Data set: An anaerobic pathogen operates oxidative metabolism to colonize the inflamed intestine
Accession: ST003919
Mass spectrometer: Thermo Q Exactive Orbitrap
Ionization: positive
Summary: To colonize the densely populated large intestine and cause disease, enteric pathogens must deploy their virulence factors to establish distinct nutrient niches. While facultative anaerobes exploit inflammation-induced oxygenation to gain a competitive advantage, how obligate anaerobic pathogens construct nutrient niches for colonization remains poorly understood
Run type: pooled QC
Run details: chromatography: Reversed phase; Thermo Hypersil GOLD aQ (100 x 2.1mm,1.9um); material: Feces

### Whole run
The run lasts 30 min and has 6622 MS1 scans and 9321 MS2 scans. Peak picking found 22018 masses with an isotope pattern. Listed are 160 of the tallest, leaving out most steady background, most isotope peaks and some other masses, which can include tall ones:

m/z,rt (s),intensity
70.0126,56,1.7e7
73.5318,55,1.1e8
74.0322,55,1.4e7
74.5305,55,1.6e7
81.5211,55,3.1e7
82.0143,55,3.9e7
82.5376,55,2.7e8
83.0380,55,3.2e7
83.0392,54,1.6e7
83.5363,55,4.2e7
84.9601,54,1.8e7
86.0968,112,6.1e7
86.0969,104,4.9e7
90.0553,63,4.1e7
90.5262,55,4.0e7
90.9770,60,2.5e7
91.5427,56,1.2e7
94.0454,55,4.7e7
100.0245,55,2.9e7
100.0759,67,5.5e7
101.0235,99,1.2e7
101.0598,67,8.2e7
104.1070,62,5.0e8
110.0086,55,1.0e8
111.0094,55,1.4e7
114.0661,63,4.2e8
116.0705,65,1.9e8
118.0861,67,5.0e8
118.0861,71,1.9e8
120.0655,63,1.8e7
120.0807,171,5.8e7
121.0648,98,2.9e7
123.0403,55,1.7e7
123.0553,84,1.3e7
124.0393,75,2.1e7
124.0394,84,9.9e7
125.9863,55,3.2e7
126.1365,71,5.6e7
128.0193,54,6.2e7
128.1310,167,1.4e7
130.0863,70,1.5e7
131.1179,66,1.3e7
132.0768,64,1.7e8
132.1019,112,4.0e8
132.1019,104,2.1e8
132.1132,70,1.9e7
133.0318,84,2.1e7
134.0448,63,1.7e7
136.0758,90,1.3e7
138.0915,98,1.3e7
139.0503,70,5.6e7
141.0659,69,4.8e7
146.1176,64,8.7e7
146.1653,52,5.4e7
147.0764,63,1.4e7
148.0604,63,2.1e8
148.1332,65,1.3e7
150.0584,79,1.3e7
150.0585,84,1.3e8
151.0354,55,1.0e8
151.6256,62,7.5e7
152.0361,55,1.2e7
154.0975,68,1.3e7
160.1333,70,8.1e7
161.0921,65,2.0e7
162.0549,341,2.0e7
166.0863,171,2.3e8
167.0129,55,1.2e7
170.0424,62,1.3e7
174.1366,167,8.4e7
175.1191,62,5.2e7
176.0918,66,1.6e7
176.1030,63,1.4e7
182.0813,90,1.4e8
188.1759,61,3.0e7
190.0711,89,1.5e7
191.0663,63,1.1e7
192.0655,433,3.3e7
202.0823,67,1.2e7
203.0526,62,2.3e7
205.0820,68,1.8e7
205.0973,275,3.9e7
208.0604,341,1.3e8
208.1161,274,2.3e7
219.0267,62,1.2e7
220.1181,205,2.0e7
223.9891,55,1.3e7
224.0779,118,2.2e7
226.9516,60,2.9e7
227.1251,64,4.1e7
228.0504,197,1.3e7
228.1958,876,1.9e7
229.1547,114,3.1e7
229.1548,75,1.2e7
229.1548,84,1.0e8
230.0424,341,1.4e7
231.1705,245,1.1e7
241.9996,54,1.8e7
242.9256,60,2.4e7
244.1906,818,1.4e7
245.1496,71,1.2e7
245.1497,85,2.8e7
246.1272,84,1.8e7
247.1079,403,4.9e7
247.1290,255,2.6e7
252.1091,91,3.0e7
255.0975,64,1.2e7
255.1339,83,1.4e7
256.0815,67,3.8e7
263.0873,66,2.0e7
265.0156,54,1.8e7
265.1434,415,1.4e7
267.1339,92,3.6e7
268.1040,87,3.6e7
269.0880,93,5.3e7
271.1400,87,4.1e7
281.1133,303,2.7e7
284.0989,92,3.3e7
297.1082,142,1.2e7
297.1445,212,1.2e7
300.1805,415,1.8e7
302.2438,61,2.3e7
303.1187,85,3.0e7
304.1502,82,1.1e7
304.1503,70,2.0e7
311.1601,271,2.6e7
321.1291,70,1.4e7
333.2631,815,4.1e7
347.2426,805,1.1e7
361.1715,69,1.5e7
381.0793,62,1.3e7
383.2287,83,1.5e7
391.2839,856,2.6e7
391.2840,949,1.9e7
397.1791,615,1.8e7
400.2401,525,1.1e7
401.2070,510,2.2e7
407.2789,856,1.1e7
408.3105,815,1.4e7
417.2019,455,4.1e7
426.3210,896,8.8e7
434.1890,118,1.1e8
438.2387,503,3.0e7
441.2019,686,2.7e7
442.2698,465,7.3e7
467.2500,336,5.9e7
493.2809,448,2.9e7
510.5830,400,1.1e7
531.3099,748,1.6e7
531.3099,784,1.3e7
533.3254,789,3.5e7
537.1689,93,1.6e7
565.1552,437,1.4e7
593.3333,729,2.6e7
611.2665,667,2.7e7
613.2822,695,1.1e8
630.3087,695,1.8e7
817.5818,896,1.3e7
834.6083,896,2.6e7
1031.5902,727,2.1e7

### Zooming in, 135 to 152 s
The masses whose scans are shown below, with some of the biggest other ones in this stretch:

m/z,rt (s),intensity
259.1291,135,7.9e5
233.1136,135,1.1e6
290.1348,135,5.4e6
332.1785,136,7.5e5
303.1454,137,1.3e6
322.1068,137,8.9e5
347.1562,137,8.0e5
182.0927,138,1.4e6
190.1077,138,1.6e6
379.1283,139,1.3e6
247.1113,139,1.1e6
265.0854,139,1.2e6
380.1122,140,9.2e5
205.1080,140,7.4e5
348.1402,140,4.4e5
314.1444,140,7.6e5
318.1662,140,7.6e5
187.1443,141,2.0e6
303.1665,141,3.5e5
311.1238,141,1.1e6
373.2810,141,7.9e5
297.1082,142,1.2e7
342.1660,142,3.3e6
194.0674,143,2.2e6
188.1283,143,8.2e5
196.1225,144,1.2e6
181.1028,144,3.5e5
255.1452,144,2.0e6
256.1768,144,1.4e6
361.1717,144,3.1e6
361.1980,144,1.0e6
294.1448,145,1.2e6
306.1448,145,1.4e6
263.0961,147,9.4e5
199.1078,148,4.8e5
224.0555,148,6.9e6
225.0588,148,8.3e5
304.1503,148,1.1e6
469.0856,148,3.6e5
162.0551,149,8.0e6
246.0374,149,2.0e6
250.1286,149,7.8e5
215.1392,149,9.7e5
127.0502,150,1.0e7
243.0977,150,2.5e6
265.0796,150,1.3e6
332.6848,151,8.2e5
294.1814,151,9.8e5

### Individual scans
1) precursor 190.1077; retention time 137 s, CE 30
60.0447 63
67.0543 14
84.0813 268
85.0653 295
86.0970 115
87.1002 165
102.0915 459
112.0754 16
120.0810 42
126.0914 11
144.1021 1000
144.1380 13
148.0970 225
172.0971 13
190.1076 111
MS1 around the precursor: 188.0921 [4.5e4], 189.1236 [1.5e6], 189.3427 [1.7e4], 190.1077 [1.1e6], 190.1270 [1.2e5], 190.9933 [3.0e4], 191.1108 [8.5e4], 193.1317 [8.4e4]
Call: The ion is C8H16NO4+. Estimated probability 1.00.
Fragment ions:
60.0447 = C2H6NO+ (loss of C6H10O3)
84.0813 = C5H10N+ (loss of C3H6O4)
85.0653 = C5H9O+ (loss of C3H7NO3)
86.0970 = C5H12N+ (loss of C3H4O4)
102.0915 = C5H12NO+ (loss of C3H4O3)
144.1021 = C7H14NO2+ (loss of CH2O2)
148.0970 = C6H14NO3+ (loss of C2H2O)
190.1076 = C8H16NO4+ (precursor)

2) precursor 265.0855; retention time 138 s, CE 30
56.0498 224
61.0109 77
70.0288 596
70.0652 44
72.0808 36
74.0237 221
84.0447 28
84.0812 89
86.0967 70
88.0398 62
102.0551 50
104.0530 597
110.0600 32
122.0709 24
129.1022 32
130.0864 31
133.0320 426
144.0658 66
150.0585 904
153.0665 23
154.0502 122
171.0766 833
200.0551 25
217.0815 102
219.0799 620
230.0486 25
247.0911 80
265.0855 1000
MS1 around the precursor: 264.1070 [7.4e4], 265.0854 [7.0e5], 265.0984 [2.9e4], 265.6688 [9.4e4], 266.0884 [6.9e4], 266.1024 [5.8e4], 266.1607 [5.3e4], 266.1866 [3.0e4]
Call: Likely CSCCC(NC(=O)CC(N)C(=O)O)C(=O)O (C9H16N2O5S, [M+H]+). Estimated probability 0.79.
Candidates for C9H16N2O5S [M+H]+, with the chance of each:
CSCCC(NC(=O)CC(N)C(=O)O)C(=O)O: 79%
none of these: 21%
Fragment ions:
56.0498 = C3H6N+
61.0109 = C2H5S+
70.0288 = C3H4NO+ (loss of C6H13NO4S)
70.0652 = C4H8N+ (loss of C5H9NO5S)
74.0237 = C2H4NO2+ (loss of C7H13NO3S)
84.0812 = C5H10N+ (loss of C4H7NO5S)
86.0967 = C5H12N+ (loss of C4H5NO5S)
88.0398 = C3H6NO2+ (loss of C6H11NO3S)
102.0551 = C4H8NO2+ (loss of C5H9NO3S)
104.0530 = C4H10NS+ (loss of C5H7NO5)
133.0320 = C5H9O2S+ (*C(CCSC)C(=O)O)
144.0658 = C6H10NO3+ (loss of C3H7NO2S)
150.0585 = C5H12NO2S+ (*NC(CCSC)C(=O)O)
154.0502 = C7H8NO3+
171.0766 = C7H11N2O3+ (loss of C2H6O2S)
217.0815 = C8H13N2O5+ (loss of CH4S)
219.0799 = C8H15N2O3S+ (loss of CH2O2)
265.0855 = C9H17N2O5S+ (precursor)

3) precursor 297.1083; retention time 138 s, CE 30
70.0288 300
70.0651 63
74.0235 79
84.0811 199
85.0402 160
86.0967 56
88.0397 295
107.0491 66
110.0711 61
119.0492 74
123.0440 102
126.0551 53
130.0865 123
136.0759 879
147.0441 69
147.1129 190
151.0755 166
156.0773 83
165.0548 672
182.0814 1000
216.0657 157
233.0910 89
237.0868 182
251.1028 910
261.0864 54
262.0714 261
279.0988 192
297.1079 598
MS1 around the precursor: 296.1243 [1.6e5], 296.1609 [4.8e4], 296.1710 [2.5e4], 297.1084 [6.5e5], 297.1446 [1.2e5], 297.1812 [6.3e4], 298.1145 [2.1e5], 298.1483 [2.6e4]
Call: Likely Aspartyltyrosine, NC(CC(=O)O)C(=O)NC(Cc1ccc(O)cc1)C(=O)O or a close isomer (C13H16N2O6, [M+H]+). Estimated probability 0.71. Likely class: Carboxylic acids and derivatives.
Fragment ions:
70.0288 = C3H4NO+
70.0651 = C4H8N+
74.0235 = C2H4NO2+
84.0811 = C5H10N+
85.0402 = C3H5N2O+
86.0967 = C5H12N+
88.0397 = C3H6NO2+
107.0491 = C7H7O+ (loss of C6H10N2O5)
119.0492 = C8H7O+ (loss of C5H10N2O5)
123.0440 = C7H7O2+ (loss of C6H10N2O4)
126.0551 = C6H8NO2+ (loss of C7H9NO4)
130.0865 = C6H12NO2+ (loss of C7H5NO4)
136.0759 = C8H10NO+ (loss of C5H7NO5)
147.0441 = C9H7O2+ (loss of C4H10N2O4)
151.0755 = C9H11O2+ (loss of C4H6N2O4)
165.0548 = C9H9O3+ (loss of C4H8N2O3)
182.0814 = C9H12NO3+ (loss of C4H5NO3)
216.0657 = C12H10NO3+
237.0868 = C11H13N2O4+ (loss of C2H4O2)
251.1028 = C12H15N2O4+ (loss of CH2O2)
261.0864 = C13H13N2O4+ (loss of 2 H2O)
262.0714 = C13H12NO5+ (loss of H2O + NH3)
297.1079 = C13H17N2O6+ (precursor)

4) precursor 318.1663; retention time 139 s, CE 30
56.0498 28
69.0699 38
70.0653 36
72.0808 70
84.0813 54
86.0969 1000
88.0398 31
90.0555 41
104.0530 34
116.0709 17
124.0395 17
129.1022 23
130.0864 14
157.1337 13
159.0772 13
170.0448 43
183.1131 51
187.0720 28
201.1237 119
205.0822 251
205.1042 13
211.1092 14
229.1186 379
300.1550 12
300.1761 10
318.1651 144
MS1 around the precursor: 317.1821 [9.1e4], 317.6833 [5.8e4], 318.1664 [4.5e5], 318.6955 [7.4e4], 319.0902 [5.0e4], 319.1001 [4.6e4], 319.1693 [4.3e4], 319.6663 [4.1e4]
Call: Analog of Leu-Glu (CC(C)CC(N)C(=O)NC(CCC(=O)O)C(=O)O); mass difference +57.0215, +C2H3NO. That gives C13H23N3O6 ([M+H]+). The link is tentative.
Fragment ions:
69.0699 = C5H9+
70.0653 = C4H8N+
72.0808 = C4H10N+
84.0813 = C5H10N+
86.0969 = C5H12N+
116.0709 = C5H10NO2+
129.1022 = C6H13N2O+ (loss of C7H11NO5)
130.0864 = C6H12NO2+ (loss of C7H12N2O4)
159.0772 = C6H11N2O3+ (loss of C7H13NO3)
187.0720 = C7H11N2O4+ (loss of C6H13NO2)
205.0822 = C7H13N2O5+ (loss of C6H11NO)
300.1550 = C13H22N3O5+ (loss of H2O)
318.1651 = C13H24N3O6+ (precursor)

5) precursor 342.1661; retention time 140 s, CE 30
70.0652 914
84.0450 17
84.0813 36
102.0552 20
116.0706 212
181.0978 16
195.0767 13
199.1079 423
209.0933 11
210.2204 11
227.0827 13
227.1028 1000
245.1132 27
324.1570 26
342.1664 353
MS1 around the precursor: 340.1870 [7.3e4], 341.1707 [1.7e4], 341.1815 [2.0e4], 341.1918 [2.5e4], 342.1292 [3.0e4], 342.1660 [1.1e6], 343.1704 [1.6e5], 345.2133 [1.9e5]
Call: Likely Pro-Glu-Pro, O=C(O)CCC(NC(=O)C1CCCN1)C(=O)N1CCCC1C(=O)O or a close isomer (C15H23N3O6, [M+H]+). Estimated probability 0.73. Likely class: Polypeptides.
Fragment ions:
70.0652 = C4H8N+
116.0706 = C5H10NO2+
199.1079 = C9H15N2O3+ (loss of C6H9NO3)
227.1028 = C10H15N2O4+ (loss of C5H9NO2)
342.1664 = C15H24N3O6+ (precursor)

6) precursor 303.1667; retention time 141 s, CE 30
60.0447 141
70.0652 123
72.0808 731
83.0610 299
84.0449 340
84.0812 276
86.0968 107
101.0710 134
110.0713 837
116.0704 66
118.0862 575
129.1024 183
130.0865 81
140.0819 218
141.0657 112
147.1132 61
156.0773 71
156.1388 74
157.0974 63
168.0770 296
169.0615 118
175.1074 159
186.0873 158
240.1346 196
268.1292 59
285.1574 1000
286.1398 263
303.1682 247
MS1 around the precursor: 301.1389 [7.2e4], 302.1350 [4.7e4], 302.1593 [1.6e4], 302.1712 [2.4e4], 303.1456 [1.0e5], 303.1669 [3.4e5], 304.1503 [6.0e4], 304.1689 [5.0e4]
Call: C12H23N4O5+; most likely C12H22N4O5 as [M+H]+. No structure assigned. Estimated probability 0.99.
Candidates for C12H22N4O5 [M+H]+, with the chance of each:
Gln-Gly-Val, CC(C)C(NC(=O)CNC(=O)C(N)CCC(N)=O)C(=O)O: 48%
none of these: 52%
Fragment ions:
60.0447 = C2H6NO+
70.0652 = C4H8N+
72.0808 = C4H10N+
83.0610 = C4H7N2+
84.0449 = C4H6NO+
84.0812 = C5H10N+
86.0968 = C5H12N+
101.0710 = C4H9N2O+
110.0713 = C5H8N3+ (loss of C7H15NO5)
116.0704 = C5H10NO2+ (loss of C7H13N3O3)
118.0862 = C5H12NO2+ (loss of C7H11N3O3)
129.1024 = C6H13N2O+ (loss of C6H10N2O4)
130.0865 = C6H12NO2+ (loss of C6H11N3O3)
140.0819 = C6H10N3O+ (loss of C6H13NO4)
141.0657 = C6H9N2O2+ (loss of C6H14N2O3)
147.1132 = C6H15N2O2+ (loss of C6H8N2O3)
156.0773 = C6H10N3O2+ (loss of C6H13NO3)
156.1388 = C9H18NO+ (loss of C3H5N3O4)
157.0974 = C7H13N2O2+ (loss of C5H10N2O3)
168.0770 = C7H10N3O2+ (loss of C5H13NO3)
169.0615 = C7H9N2O3+ (loss of C5H14N2O2)
175.1074 = C7H15N2O3+ (loss of C5H8N2O2)
186.0873 = C7H12N3O3+ (loss of C5H11NO2)
240.1346 = C11H18N3O3+ (loss of CH5NO2)
268.1292 = C12H18N3O4+ (loss of H2O + NH3)
286.1398 = C12H20N3O5+ (loss of NH3)
303.1682 = C12H23N4O5+ (precursor)

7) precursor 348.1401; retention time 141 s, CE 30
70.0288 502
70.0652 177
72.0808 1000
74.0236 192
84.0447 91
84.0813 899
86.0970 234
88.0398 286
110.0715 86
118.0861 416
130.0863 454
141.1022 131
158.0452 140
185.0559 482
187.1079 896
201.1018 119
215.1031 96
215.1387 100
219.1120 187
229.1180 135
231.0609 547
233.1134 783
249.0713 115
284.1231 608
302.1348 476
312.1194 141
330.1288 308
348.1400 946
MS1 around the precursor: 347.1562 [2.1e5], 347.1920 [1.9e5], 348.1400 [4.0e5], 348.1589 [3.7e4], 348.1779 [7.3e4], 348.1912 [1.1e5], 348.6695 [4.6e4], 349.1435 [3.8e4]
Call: [M+H]+ of C13H21N3O8; a weak lead is Asp-Asp-Val, CC(C)C(NC(=O)C(CC(=O)O)NC(=O)C(N)CC(=O)O)C(=O)O or something close to it. Estimated probability 0.50.
Fragment ions:
70.0288 = C3H4NO+
70.0652 = C4H8N+
72.0808 = C4H10N+
74.0236 = C2H4NO2+
84.0447 = C4H6NO+
84.0813 = C5H10N+
86.0970 = C5H12N+
88.0398 = C3H6NO2+
110.0715 = C5H8N3+
118.0861 = C5H12NO2+
130.0863 = C6H12NO2+
141.1022 = C7H13N2O+
158.0452 = C6H8NO4+ (loss of C7H14N2O4)
185.0559 = C7H9N2O4+ (loss of C6H13NO4)
187.1079 = C8H15N2O3+ (loss of C5H7NO5)
201.1018 = C12H13N2O+
215.1031 = C9H15N2O4+ (loss of C4H7NO4)
215.1387 = C10H19N2O3+ (loss of C3H3NO5)
219.1120 = C12H15N2O2+
229.1180 = C10H17N2O4+ (loss of C3H5NO4)
231.0609 = C8H11N2O6+ (loss of C5H11NO2)
233.1134 = C9H17N2O5+ (loss of C4H5NO3)
249.0713 = C8H13N2O7+ (loss of C5H9NO)
302.1348 = C12H20N3O6+ (loss of CH2O2)
312.1194 = C13H18N3O6+ (loss of 2 H2O)
330.1288 = C13H20N3O7+ (loss of H2O)
348.1400 = C13H22N3O8+ (precursor)

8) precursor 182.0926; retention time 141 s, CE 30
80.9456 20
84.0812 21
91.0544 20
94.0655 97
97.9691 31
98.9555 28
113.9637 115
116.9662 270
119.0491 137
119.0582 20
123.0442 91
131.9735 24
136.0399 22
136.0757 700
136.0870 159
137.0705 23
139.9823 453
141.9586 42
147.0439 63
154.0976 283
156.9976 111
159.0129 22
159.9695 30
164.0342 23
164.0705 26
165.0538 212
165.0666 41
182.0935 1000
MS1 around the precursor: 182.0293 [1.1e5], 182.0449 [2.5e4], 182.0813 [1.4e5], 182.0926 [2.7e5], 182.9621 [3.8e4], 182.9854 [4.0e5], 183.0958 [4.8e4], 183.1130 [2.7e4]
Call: C8H12N3O2+; most likely C8H11N3O2 as [M+H]+. No structure assigned. The spectrum may be mixed.

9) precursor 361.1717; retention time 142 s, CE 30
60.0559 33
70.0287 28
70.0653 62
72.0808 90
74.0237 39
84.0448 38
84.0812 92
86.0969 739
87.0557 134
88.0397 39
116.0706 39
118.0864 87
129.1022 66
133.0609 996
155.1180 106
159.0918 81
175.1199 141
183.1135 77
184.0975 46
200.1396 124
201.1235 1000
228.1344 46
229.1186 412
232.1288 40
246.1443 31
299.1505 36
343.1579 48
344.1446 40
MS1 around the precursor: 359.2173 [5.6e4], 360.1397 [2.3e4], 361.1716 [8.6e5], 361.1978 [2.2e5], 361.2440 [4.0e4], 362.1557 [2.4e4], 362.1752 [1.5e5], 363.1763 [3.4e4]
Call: C14H25N4O7+; most likely C14H24N4O7 as [M+H]+. No structure assigned. Estimated probability 0.97. Likely class: Polypeptides.
Candidates for C14H24N4O7 [M+H]+, with the chance of each:
Asp-Leu-Asn, CC(C)CC(NC(=O)C(N)CC(=O)O)C(=O)NC(CC(N)=O)C(=O)O: 15%
none of these: 85%
Fragment ions:
70.0653 = C4H8N+
72.0808 = C4H10N+
84.0812 = C5H10N+
86.0969 = C5H12N+
87.0557 = C3H7N2O+
118.0864 = C5H12NO2+
129.1022 = C6H13N2O+
133.0609 = C4H9N2O3+
155.1180 = C8H15N2O+
159.0918 = C10H11N2+
175.1199 = C6H15N4O2+ (loss of C8H10O5)
183.1135 = C9H15N2O2+ (loss of C5H10N2O5)
184.0975 = C9H14NO3+ (loss of C5H11N3O4)
200.1396 = C9H18N3O2+ (loss of C5H7NO5)
201.1235 = C9H17N2O3+ (loss of C5H8N2O4)
228.1344 = C10H18N3O3+ (loss of C4H7NO4)
229.1186 = C10H17N2O4+ (loss of C4H8N2O3)
232.1288 = C9H18N3O4+ (loss of C5H7NO3)
344.1446 = C14H22N3O7+ (loss of NH3)

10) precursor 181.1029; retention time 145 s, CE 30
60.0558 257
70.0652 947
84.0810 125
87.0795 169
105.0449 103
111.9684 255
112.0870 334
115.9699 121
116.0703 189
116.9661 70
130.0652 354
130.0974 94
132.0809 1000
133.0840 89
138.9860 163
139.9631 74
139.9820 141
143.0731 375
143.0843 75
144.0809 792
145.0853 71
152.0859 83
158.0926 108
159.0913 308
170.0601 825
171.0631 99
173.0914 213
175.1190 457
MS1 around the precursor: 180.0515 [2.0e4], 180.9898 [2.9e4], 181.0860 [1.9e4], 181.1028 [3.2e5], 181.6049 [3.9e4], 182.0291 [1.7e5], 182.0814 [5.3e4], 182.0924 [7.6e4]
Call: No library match. No confident formula.

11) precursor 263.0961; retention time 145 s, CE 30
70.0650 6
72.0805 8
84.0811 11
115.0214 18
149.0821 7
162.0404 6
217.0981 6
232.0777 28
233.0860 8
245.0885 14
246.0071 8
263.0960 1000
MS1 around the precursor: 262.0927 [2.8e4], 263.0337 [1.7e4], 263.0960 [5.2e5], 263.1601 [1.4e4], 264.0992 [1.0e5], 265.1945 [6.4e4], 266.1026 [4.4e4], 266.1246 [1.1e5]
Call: Tentatively Thiochrome, CC1=C(CCO)SC2=Nc3nc(C)ncc3CN21 (C12H14N4OS, [M+H]+). Estimated probability 0.57. Likely class: Diazines.
Candidates for C12H14N4OS [M+H]+, with the chance of each:
Thiochrome, CC1=C(CCO)SC2=Nc3nc(C)ncc3CN21: 57%
none of these: 43%
Fragment ions:
70.0650 = C4H8N+ (loss of C8H7N3OS)
72.0805 = C4H10N+ (loss of C8H5N3OS)
84.0811 = C5H10N+ (loss of C7H5N3OS)
115.0214 = C5H7OS+ (loss of C7H8N4)
149.0821 = C7H9N4+ (loss of C5H6OS)
232.0777 = C11H12N4S+•
233.0860 = C11H13N4S+ (loss of CH2O)
263.0960 = C12H15N4OS+ (precursor)

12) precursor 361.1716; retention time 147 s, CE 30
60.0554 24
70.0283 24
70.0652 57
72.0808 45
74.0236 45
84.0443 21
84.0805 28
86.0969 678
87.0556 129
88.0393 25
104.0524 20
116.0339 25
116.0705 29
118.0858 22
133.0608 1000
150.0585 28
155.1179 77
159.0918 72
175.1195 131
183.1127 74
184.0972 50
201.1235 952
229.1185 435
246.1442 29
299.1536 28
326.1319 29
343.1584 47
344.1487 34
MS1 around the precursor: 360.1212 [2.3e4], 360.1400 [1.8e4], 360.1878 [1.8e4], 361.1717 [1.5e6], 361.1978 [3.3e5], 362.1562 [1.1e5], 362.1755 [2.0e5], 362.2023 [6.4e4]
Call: C14H25N4O7+; most likely C14H24N4O7 as [M+H]+. No structure assigned. Estimated probability 0.98. Likely class: Polypeptides.
Candidates for C14H24N4O7 [M+H]+, with the chance of each:
Asp-Leu-Asn, CC(C)CC(NC(=O)C(N)CC(=O)O)C(=O)NC(CC(N)=O)C(=O)O: 15%
none of these: 85%
Fragment ions:
70.0652 = C4H8N+
72.0808 = C4H10N+
74.0236 = C2H4NO2+
86.0969 = C5H12N+
87.0556 = C3H7N2O+
133.0608 = C4H9N2O3+
155.1179 = C8H15N2O+
159.0918 = C10H11N2+
175.1195 = C6H15N4O2+ (loss of C8H10O5)
183.1127 = C9H15N2O2+ (loss of C5H10N2O5)
184.0972 = C9H14NO3+ (loss of C5H11N3O4)
201.1235 = C9H17N2O3+ (loss of C5H8N2O4)
229.1185 = C10H17N2O4+ (loss of C4H8N2O3)

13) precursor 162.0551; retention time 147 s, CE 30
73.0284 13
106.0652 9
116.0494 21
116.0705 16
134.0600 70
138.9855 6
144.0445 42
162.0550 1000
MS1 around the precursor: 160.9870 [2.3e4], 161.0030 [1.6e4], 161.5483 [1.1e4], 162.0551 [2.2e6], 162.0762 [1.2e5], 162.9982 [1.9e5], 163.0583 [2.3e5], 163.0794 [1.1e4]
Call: The ion is C9H8NO2+. Estimated probability 1.00. Likely class: Quinolines and derivatives.
Fragment ions:
73.0284 = C3H5O2+ (loss of C6H3N)
106.0652 = C7H8N+ (loss of C2O2)
116.0494 = C8H6N+ (loss of CH2O2)
134.0600 = C8H8NO+ (loss of CO)
144.0445 = C9H6NO+ (loss of H2O)
162.0550 = C9H8NO2+ (precursor)

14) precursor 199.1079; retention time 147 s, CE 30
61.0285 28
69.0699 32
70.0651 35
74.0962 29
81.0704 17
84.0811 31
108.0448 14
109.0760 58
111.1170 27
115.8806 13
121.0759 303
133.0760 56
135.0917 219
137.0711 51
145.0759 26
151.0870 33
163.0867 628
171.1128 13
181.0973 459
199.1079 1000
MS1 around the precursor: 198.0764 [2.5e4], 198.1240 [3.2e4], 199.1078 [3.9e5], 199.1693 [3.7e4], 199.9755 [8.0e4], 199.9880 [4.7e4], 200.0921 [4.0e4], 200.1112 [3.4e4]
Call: The ion is C9H15N2O3+. Estimated probability 1.00. Likely class: Diazines.
Fragment ions:
61.0285 = C2H5O2+ (loss of C7H10N2O)
69.0699 = C5H9+ (loss of C4H6N2O3)
70.0651 = C4H8N+ (loss of C5H7NO3)
74.0962 = C4H12N+ (loss of C5H3NO3)
84.0811 = C5H10N+ (loss of C4H5NO3)
109.0760 = C6H9N2+ (loss of C3H6O3)
111.1170 = C8H15+ (loss of CN2O3)
121.0759 = C7H9N2+ (loss of C2H6O3)
133.0760 = C8H9N2+
135.0917 = C8H11N2+ (loss of CH2O2 + H2O)
137.0711 = C7H9N2O+ (loss of C2H6O2)
145.0759 = C9H9N2+ (loss of 3 H2O)
151.0870 = C8H11N2O+ (loss of CH4O2)
163.0867 = C9H11N2O+ (loss of 2 H2O)
181.0973 = C9H13N2O2+ (loss of H2O)
199.1079 = C9H15N2O3+ (precursor)

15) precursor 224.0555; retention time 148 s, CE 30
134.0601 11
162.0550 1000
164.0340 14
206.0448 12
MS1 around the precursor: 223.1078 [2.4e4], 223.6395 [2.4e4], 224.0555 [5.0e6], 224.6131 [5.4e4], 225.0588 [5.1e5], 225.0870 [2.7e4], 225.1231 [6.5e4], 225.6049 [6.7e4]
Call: C10H10NO5+; most likely C10H9NO5 as [M+H]+. No structure assigned. Estimated probability 0.99.
Candidates for C10H9NO5 [M+H]+, with the chance of each:
2,3-dihydro-3,5-dihydroxy-2-oxo-3-indoleacetic acid, O=C(O)CC1(O)C(=O)Nc2ccc(O)cc21: 46%
4,6-dihydroxy-2-oxo-1,3-dihydroquinoline-4-carboxylic acid, O=C1CC(O)(C(=O)O)c2cc(O)ccc2N1: 5%
none of these: 49%
Fragment ions:
162.0550 = C9H8NO2+ (loss of CH2O3)

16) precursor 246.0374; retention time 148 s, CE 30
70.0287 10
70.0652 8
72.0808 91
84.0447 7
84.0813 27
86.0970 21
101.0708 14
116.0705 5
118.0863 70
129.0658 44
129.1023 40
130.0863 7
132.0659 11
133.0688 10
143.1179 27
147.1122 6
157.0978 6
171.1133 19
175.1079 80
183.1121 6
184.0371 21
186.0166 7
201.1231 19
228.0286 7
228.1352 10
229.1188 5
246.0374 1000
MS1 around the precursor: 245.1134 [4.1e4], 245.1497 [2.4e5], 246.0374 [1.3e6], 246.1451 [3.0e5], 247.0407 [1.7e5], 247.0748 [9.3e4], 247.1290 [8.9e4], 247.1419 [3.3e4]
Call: Appears at about the same time as scan 15, and the two masses fit one molecule, C10H9NO5, as [M+H]+ there and [M+Na]+ here. So this ion is probably C10H9NNaO5+.

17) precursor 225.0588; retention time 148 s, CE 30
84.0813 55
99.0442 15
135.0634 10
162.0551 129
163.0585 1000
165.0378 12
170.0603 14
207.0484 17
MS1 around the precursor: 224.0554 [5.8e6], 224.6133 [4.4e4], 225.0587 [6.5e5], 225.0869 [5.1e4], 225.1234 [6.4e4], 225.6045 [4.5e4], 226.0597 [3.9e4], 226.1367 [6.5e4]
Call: The ion is C10H10NO5+. The selected precursor is its M+1 isotope peak.

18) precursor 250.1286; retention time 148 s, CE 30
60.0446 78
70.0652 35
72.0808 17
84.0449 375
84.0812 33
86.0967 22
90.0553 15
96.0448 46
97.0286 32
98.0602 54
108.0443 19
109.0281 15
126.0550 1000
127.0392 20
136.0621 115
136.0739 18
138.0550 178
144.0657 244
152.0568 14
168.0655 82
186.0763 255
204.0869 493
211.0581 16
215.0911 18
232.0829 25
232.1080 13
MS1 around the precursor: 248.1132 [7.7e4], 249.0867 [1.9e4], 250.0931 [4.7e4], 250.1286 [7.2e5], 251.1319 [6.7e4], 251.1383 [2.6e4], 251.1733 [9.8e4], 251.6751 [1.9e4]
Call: Likely CCOC1OC(CO)C(O)C(O)C1NC(C)=O (C10H19NO6, [M+H]+). Estimated probability 0.70. Likely class: Organooxygen compounds.
Candidates for C10H19NO6 [M+H]+, with the chance of each:
CCOC1OC(CO)C(O)C(O)C1NC(C)=O: 70%
none of these: 30%
Fragment ions:
60.0446 = C2H6NO+ (loss of C8H14O5)
84.0449 = C4H6NO+ (loss of C6H14O5)
96.0448 = C5H6NO+
98.0602 = C5H8NO+ (loss of C5H12O5)
126.0550 = C6H8NO2+
138.0550 = C7H8NO2+
144.0657 = C6H10NO3+ (loss of C4H10O3)
168.0655 = C8H10NO3+
186.0763 = C8H12NO4+
204.0869 = C8H14NO5+ HexNAc oxonium

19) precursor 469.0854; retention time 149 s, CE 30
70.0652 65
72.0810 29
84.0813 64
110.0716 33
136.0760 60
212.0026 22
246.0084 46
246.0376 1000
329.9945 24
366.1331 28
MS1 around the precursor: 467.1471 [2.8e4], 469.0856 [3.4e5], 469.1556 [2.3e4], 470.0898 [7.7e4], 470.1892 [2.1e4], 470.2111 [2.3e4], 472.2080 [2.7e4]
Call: Appears at about the same time as scan 15, and together they fit one molecule, C10H9NO5, as [M+H]+ there and [2M+Na]+ here. From this scan alone: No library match. No confident formula. Small ions: 136.0760 C8H10NO+, 84.0813 C5H10N+, 70.0652 C4H8N+.

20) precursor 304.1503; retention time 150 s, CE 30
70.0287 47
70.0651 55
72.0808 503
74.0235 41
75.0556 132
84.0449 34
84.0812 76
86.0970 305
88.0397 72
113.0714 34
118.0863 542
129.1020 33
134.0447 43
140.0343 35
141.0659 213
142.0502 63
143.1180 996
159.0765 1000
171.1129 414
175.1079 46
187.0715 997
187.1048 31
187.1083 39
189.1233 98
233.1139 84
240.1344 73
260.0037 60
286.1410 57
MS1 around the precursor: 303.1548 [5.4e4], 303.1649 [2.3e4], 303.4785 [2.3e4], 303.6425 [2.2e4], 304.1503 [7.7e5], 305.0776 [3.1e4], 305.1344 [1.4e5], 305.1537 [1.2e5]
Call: C12H22N3O6+; most likely C12H21N3O6 as [M+H]+. No structure assigned. Estimated probability 0.98.
Fragment ions:
70.0287 = C3H4NO+
70.0651 = C4H8N+
72.0808 = C4H10N+
74.0235 = C2H4NO2+
75.0556 = C2H7N2O+
84.0812 = C5H10N+
86.0970 = C5H12N+
88.0397 = C3H6NO2+
118.0863 = C5H12NO2+ (loss of C7H10N2O4)
134.0447 = C4H8NO4+ (loss of C8H14N2O2)
141.0659 = C6H9N2O2+ (loss of C6H13NO4)
142.0502 = C6H8NO3+ (loss of C6H14N2O3)
143.1180 = C7H15N2O+ (loss of C5H7NO5)
159.0765 = C6H11N2O3+ (loss of C6H11NO3)
171.1129 = C8H15N2O2+ (loss of C4H7NO4)
175.1079 = C7H15N2O3+ (loss of C5H7NO3)
187.0715 = C7H11N2O4+ (loss of C5H11NO2)
189.1233 = C8H17N2O3+ (loss of C4H5NO3)
233.1139 = C9H17N2O5+ (loss of C3H5NO)
240.1344 = C11H18N3O3+ (loss of CH2O2 + H2O)

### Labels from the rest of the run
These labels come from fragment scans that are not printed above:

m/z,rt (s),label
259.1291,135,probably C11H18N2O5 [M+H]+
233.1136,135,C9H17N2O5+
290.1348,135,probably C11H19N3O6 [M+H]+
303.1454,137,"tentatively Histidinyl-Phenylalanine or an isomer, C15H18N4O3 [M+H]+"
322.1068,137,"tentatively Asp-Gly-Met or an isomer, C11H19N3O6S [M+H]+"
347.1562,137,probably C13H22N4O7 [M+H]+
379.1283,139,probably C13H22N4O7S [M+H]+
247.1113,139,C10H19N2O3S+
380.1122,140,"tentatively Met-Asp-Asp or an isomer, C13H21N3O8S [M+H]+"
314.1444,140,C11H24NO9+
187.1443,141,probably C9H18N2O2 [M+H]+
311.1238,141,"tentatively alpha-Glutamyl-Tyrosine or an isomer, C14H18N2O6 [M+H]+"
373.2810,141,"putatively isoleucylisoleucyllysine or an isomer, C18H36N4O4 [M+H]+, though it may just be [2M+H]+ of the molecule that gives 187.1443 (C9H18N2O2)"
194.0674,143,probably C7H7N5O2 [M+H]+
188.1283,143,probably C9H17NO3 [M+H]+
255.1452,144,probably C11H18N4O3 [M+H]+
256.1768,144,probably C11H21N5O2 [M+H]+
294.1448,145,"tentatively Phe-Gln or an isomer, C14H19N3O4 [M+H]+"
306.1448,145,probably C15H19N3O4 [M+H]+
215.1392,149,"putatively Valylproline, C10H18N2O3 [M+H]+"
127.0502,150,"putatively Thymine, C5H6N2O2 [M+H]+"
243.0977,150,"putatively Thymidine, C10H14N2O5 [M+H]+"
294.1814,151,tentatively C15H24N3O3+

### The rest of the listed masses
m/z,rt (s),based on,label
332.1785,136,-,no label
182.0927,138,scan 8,probably C8H11N3O2 [M+H]+ (the spectrum may be mixed)
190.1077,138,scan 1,C8H16NO4+
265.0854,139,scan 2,"likely CSCCC(NC(=O)CC(N)C(=O)O)C(=O)O, C9H16N2O5S [M+H]+"
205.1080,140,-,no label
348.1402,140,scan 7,"tentatively Asp-Asp-Val or an isomer, C13H21N3O8 [M+H]+"
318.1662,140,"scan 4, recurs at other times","probably C13H23N3O6 [M+H]+ (perhaps background, or a peak's tail)"
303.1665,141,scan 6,probably C12H22N4O5 [M+H]+
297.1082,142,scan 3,"likely Aspartyltyrosine or an isomer, C13H16N2O6 [M+H]+"
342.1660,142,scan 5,"likely Pro-Glu-Pro or an isomer, C15H23N3O6 [M+H]+"
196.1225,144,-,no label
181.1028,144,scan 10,no label
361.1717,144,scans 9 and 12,probably C14H24N4O7 [M+H]+
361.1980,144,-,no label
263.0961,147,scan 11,"tentatively Thiochrome, C12H14N4OS [M+H]+"
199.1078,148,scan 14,C9H15N2O3+
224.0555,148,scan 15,probably C10H9NO5 [M+H]+
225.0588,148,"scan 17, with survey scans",probably an isotope peak of 224.0555
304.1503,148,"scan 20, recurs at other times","probably C12H21N3O6 [M+H]+ (perhaps background, or a peak's tail)"
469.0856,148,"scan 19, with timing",probably [2M+Na]+ of the molecule that gives 224.0555 (C10H9NO5)
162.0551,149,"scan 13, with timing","C9H8NO2+, probably an in-source fragment of the molecule that gives 224.0555 (C10H9NO5)"
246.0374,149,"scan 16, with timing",probably [M+Na]+ of the molecule that gives 224.0555 (C10H9NO5)
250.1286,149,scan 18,"likely CCOC1OC(CO)C(O)C(O)C1NC(C)=O, C10H19NO6 [M+H]+"
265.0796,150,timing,probably [M+Na]+ of the molecule that gives 243.0977 (putatively Thymidine)
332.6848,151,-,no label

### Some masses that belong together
- At 148 s, 4 masses probably come from one molecule, C10H9NO5: 224.0555 [M+H]+, 246.0374 [M+Na]+, 469.0856 [2M+Na]+ and 162.0551 fragment.
- At 150 s, 2 masses probably come from one molecule, putatively Thymidine (C10H14N2O5): 243.0977 [M+H]+ and 265.0796 [M+Na]+.